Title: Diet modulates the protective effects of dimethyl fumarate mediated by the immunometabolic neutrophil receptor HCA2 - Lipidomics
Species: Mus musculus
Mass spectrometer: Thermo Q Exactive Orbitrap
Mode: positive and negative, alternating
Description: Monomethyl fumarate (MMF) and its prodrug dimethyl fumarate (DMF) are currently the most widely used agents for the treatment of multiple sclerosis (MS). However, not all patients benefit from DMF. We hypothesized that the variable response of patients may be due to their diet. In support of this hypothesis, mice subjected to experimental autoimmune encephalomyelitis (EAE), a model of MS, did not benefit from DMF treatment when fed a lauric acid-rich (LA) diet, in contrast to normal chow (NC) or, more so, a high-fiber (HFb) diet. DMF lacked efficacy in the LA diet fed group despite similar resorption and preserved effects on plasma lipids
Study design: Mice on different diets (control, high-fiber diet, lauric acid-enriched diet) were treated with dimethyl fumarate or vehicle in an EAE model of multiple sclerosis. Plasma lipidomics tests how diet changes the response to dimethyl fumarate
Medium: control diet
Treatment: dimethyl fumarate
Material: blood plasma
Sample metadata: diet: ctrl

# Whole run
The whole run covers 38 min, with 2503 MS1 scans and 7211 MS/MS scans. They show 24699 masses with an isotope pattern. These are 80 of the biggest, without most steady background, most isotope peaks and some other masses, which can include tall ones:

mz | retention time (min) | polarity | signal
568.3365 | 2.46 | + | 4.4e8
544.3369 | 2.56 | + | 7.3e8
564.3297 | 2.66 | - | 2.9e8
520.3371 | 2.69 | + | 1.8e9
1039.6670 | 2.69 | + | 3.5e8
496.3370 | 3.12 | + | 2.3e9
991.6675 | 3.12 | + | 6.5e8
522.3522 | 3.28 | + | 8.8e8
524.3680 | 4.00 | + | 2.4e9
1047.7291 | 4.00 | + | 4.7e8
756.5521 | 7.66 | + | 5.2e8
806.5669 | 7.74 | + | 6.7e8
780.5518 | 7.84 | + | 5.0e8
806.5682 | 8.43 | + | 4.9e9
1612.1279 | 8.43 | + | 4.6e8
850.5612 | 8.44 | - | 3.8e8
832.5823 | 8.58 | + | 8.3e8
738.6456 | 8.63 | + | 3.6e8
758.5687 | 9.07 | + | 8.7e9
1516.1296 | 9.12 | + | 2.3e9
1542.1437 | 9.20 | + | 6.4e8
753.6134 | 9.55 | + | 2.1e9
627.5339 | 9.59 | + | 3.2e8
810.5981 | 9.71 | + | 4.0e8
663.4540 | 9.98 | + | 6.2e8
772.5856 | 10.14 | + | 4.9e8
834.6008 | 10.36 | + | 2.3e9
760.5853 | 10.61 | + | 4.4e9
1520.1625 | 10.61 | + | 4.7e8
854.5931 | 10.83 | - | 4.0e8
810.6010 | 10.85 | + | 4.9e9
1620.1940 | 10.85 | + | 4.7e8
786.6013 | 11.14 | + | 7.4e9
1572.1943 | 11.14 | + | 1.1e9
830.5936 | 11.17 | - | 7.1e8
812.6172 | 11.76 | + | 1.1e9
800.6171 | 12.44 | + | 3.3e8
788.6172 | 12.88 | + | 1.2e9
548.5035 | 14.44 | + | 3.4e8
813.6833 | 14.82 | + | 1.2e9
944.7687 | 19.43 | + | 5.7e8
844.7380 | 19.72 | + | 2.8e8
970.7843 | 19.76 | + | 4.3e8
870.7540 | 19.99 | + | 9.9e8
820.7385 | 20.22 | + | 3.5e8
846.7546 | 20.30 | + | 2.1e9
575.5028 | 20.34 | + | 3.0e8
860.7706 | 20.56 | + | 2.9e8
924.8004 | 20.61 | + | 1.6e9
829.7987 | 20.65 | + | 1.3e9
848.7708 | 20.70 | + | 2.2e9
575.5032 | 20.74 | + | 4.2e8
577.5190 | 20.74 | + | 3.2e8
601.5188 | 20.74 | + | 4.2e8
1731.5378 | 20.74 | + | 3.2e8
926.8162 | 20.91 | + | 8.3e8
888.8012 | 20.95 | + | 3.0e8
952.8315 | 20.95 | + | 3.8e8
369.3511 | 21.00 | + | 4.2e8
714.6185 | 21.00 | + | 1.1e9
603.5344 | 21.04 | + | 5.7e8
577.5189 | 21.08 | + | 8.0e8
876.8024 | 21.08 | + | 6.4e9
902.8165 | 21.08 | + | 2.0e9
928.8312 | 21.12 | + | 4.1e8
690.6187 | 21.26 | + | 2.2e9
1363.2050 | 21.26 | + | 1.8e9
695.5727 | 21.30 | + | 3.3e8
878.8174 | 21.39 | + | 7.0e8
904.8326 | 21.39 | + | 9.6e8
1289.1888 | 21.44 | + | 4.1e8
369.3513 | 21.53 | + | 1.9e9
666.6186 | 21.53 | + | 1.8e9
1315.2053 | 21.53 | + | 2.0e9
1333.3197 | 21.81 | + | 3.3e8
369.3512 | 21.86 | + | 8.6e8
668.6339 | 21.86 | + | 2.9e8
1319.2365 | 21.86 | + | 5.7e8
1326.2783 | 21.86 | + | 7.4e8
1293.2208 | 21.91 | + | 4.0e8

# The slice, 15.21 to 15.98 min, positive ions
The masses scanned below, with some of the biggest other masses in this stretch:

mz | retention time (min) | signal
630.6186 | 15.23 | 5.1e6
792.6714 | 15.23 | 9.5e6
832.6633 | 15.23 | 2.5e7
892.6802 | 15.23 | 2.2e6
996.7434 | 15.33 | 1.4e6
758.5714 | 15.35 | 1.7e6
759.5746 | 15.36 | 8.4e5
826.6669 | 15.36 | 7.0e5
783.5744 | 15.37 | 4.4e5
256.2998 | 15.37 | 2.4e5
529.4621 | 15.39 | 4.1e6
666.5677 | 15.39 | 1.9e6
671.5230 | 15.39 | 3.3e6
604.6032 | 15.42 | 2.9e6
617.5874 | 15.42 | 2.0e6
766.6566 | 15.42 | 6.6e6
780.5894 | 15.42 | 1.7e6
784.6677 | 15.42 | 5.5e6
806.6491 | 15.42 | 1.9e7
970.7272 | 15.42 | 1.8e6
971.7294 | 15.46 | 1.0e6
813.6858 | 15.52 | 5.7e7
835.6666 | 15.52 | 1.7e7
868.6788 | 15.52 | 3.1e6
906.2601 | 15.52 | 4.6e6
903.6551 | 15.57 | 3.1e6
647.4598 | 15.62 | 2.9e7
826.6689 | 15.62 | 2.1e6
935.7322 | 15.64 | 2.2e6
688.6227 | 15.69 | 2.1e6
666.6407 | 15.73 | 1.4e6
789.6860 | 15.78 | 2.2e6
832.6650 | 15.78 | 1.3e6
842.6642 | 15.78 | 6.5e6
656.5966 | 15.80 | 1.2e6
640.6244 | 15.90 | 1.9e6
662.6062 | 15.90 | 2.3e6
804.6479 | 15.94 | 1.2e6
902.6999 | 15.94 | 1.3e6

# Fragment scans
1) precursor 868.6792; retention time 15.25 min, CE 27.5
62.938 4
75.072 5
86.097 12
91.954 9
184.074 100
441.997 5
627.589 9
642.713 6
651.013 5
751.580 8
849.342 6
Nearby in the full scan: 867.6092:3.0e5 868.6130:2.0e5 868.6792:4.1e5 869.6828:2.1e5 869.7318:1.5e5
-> phosphatidylcholine; PC 42:3; C50H94NO8P; [M+H]+. Sum composition; the individual chains are not resolved.
Peak assignments: 86.097: C5H12N+; 184.074: C5H15NO4P+; 751.580: C48H80O4P+

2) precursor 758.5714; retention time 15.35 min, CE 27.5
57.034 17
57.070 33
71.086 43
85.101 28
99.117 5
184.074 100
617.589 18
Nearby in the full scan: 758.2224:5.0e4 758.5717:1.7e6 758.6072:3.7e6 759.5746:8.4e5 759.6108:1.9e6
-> Ion formula probably C42H81NO8P+. Class: Glycerophospholipids. The spectrum may be mixed.
Peak assignments: 57.034: C3H5O+; 57.070: C4H9+; 71.086: C5H11+; 85.101: C6H13+; 99.117: C7H15+; 184.074: C5H15NO4P+; 617.589: C41H77O3+ loss of CH4NO5P

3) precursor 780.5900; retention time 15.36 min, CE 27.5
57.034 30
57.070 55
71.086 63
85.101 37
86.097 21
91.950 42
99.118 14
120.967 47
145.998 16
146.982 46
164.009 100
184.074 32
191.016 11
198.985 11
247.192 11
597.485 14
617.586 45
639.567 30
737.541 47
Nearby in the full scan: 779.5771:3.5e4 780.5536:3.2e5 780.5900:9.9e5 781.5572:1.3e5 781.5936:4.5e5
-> Ion formula probably C43H84NNaO7P+.
Peak assignments: 57.034: C3H5O+; 57.070: C4H9+; 71.086: C5H11+; 85.101: C6H13+; 86.097: C5H12N+; 99.118: C7H15+; 145.998: C2H6NNaO3P+; 146.982: C2H5NaO4P+; 164.009: C2H8NNaO4P+; 247.192: C13H27O4+

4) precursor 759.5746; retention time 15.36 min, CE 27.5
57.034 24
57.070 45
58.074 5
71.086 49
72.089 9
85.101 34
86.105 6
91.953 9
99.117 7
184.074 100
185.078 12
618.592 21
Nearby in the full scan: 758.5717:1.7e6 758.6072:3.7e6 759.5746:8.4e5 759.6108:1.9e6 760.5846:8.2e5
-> Likely the lipid PC 34:2 (C42H80NO8P, [M+H]+). The selected precursor is its M+1 isotope peak. The spectrum may be mixed.

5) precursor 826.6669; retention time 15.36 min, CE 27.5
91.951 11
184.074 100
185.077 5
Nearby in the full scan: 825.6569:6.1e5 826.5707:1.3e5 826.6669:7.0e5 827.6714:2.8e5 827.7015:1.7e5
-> [M+H]+ of PC O-40:3, C48H92NO7P (rule-based lipid annotation).
Peak assignments: 184.074: C5H15NO4P+

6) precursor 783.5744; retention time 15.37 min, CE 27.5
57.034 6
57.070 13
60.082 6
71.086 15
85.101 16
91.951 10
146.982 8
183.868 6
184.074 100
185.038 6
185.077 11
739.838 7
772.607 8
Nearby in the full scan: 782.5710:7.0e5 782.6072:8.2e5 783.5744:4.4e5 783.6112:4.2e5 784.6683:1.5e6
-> Likely the lipid PC 36:4 (C44H80NO8P, [M+H]+). The selected precursor is its M+1 isotope peak. The spectrum may be mixed.

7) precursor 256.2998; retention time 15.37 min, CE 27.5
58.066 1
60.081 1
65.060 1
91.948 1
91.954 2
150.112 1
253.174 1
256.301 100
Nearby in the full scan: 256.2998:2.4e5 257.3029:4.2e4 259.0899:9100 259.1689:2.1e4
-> Composition C17H38N+; not identified further.

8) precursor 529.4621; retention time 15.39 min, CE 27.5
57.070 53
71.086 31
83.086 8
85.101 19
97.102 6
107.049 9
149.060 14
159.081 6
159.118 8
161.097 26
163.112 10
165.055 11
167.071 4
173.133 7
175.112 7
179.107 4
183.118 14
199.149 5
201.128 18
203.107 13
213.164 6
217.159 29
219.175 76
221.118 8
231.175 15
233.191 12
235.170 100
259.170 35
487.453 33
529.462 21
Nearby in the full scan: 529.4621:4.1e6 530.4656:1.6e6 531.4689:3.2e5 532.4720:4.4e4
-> Ion formula probably C35H61O3+.
Peak assignments: 57.070: C4H9+; 71.086: C5H11+; 83.086: C6H11+; 85.101: C6H13+; 97.102: C7H13+; 107.049: C7H7O+; 149.060: C9H9O2+; 159.081: C11H11O+; 159.118: C12H15+; 161.097: C11H13O+; 163.112: C11H15O+; 165.055: C9H9O3+; 167.071: C9H11O3+; 173.133: C13H17+; 175.112: C12H15O+; 179.107: C11H15O2+; 183.118: C14H15+; 199.149: C15H19+; 201.128: C14H17O+; 203.107: C13H15O2+; 213.164: C16H21+; 217.159: C15H21O+; 219.175: C15H23O+; 221.118: C13H17O3+; 231.175: C16H23O+; 233.191: C16H25O+; 235.170: C15H23O2+; 259.170: C17H23O2+; 487.453: C33H59O2+ loss of C2H2O; 529.462: C35H61O3+ precursor

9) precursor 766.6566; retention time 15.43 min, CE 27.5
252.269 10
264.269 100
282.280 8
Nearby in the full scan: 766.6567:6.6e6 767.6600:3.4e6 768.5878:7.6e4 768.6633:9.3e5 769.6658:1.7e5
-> C46H88NO7+; most likely C46H89NO8 as [M+H-H2O]+. No structure assigned. Class: Sphingolipids.
Peak assignments: 252.269: C17H34N+; 264.269: C18H34N+; 282.280: C18H36NO+

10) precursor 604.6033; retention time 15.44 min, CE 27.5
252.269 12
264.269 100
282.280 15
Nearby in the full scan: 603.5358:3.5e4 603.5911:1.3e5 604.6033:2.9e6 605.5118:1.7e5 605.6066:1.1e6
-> ceramide; Cer 18:1;O2/22:0; C40H79NO3; [M+H-H2O]+.
Peak assignments: 252.269: C17H34N+; 264.269: C18H34N+; 282.280: C18H36NO+

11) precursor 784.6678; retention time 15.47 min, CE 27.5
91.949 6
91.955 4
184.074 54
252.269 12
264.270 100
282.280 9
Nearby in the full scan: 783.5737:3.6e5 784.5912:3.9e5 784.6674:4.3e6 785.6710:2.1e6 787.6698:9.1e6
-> hexosylceramide; HexCer 18:1;O2/22:0; C46H89NO8; [M+H]+.
Peak assignments: 252.269: C17H34N+; 264.270: C18H34N+; 282.280: C18H36NO+

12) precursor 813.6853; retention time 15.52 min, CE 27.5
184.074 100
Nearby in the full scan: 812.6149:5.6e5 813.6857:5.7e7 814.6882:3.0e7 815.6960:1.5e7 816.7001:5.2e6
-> C47H94N2O6P+; most likely C47H93N2O6P as [M+H]+. No structure assigned. Class: Sphingolipids.
Peak assignments: 184.074: C5H15NO4P+

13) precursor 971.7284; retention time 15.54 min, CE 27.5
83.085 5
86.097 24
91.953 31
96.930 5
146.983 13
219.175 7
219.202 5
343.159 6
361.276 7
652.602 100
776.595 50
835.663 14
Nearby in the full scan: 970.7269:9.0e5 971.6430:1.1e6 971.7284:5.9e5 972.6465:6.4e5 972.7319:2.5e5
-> Low-mass fragments fit 86.097 C5H12N+, 83.085 C6H11+. The spectrum may be mixed.

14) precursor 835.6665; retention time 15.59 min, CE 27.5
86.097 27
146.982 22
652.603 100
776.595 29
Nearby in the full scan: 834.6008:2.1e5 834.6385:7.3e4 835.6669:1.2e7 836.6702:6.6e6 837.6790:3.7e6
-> Elutes with scan 12, and together they fit one molecule, C47H93N2O6P, as [M+H]+ there and [M+Na]+ here. [M+Na]+ of SM 42:2;O2, C47H93N2O6P.
Peak assignments: 86.097: C5H12N+; 146.982: C2H5NaO4P+; 776.595: C44H84NNaO6P+ loss of C3H9N

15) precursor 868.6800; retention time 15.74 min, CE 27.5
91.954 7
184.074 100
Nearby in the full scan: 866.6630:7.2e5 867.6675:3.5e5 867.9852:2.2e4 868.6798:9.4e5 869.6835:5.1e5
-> PC 42:3, C50H94NO8P, [M+H]+; phosphatidylcholine by its class-specific fragments.
Peak assignments: 184.074: C5H15NO4P+

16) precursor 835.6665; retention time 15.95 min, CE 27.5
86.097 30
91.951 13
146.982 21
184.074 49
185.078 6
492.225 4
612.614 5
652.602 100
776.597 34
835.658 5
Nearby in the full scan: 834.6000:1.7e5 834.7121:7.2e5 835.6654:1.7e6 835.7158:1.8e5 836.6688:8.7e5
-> This mass peaks at the same time as that of scan 12, and the two masses fit one molecule, C47H93N2O6P, as [M+H]+ there and [M+Na]+ here. The ion is then C47H93N2NaO6P+.
Peak assignments: 86.097: C5H12N+; 146.982: C2H5NaO4P+; 612.614: C42H78NO+; 776.597: C44H84NNaO6P+ loss of C3H9N

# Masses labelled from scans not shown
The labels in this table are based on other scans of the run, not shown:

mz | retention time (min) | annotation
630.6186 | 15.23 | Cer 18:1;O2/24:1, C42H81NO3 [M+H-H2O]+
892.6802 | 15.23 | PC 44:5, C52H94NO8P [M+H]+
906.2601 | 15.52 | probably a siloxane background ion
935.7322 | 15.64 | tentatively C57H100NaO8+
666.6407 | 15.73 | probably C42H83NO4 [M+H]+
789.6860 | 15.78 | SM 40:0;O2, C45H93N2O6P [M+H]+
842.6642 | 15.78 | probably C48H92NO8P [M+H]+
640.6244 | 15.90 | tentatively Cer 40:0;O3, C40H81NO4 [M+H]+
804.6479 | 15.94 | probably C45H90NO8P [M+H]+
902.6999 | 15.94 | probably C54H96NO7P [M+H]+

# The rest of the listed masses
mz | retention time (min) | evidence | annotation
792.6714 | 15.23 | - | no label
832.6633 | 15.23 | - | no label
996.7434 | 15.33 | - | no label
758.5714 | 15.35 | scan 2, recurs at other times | tentatively C42H81NO8P+ (the spectrum may be mixed) (perhaps background, or a peak's tail)
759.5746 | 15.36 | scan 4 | perhaps an isotope peak of C42H81NO8P+
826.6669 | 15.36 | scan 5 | PC O-40:3, C48H92NO7P [M+H]+
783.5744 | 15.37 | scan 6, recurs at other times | perhaps an isotope peak of C44H81NO8P+ (perhaps background, or a peak's tail)
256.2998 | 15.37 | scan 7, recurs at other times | probably C17H38N+ (perhaps background, or a peak's tail)
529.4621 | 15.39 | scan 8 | tentatively C35H61O3+
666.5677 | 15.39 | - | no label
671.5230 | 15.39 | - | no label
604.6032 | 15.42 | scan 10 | Cer 18:1;O2/22:0, C40H79NO3 [M+H-H2O]+
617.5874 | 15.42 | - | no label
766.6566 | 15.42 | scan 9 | probably C46H89NO8 [M+H-H2O]+
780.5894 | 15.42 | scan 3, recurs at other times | tentatively C43H84NNaO7P+ (perhaps background, or a peak's tail)
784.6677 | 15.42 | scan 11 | HexCer 18:1;O2/22:0, C46H89NO8 [M+H]+
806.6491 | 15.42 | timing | probably [M+Na]+ of the molecule that gives 784.6677 (HexCer 18:1;O2/22:0)
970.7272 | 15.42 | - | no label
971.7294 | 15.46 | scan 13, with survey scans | probably an isotope peak of 970.7272
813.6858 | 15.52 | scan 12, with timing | probably [M+H]+ of the molecule that gives 835.6666 (SM 42:2;O2)
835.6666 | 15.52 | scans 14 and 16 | SM 42:2;O2, C47H93N2O6P [M+Na]+
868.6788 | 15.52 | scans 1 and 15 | PC 42:3, C50H94NO8P [M+H]+
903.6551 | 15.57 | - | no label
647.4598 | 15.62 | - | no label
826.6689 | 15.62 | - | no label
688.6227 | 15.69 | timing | probably [M+Na]+ of the molecule that gives 666.6407 (C42H83NO4)
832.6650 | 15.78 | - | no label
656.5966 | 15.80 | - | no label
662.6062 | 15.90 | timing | probably [M+Na]+ of the molecule that gives 640.6244 (tentatively Cer 40:0;O3)

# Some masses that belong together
- At 15.42 min, 2 masses probably come from one molecule, HexCer 18:1;O2/22:0 (C46H89NO8): 784.6677 [M+H]+ and 806.6491 [M+Na]+.
- At 15.52 min, 2 masses probably come from one molecule, SM 42:2;O2 (C47H93N2O6P): 835.6666 [M+Na]+ and 813.6858 [M+H]+.
- At 15.73 min, 2 masses probably come from one molecule, C42H83NO4: 666.6407 [M+H]+ and 688.6227 [M+Na]+.
- At 15.90 min, 2 masses probably come from one molecule, tentatively Cer 40:0;O3 (C40H81NO4): 640.6244 [M+H]+ and 662.6062 [M+Na]+.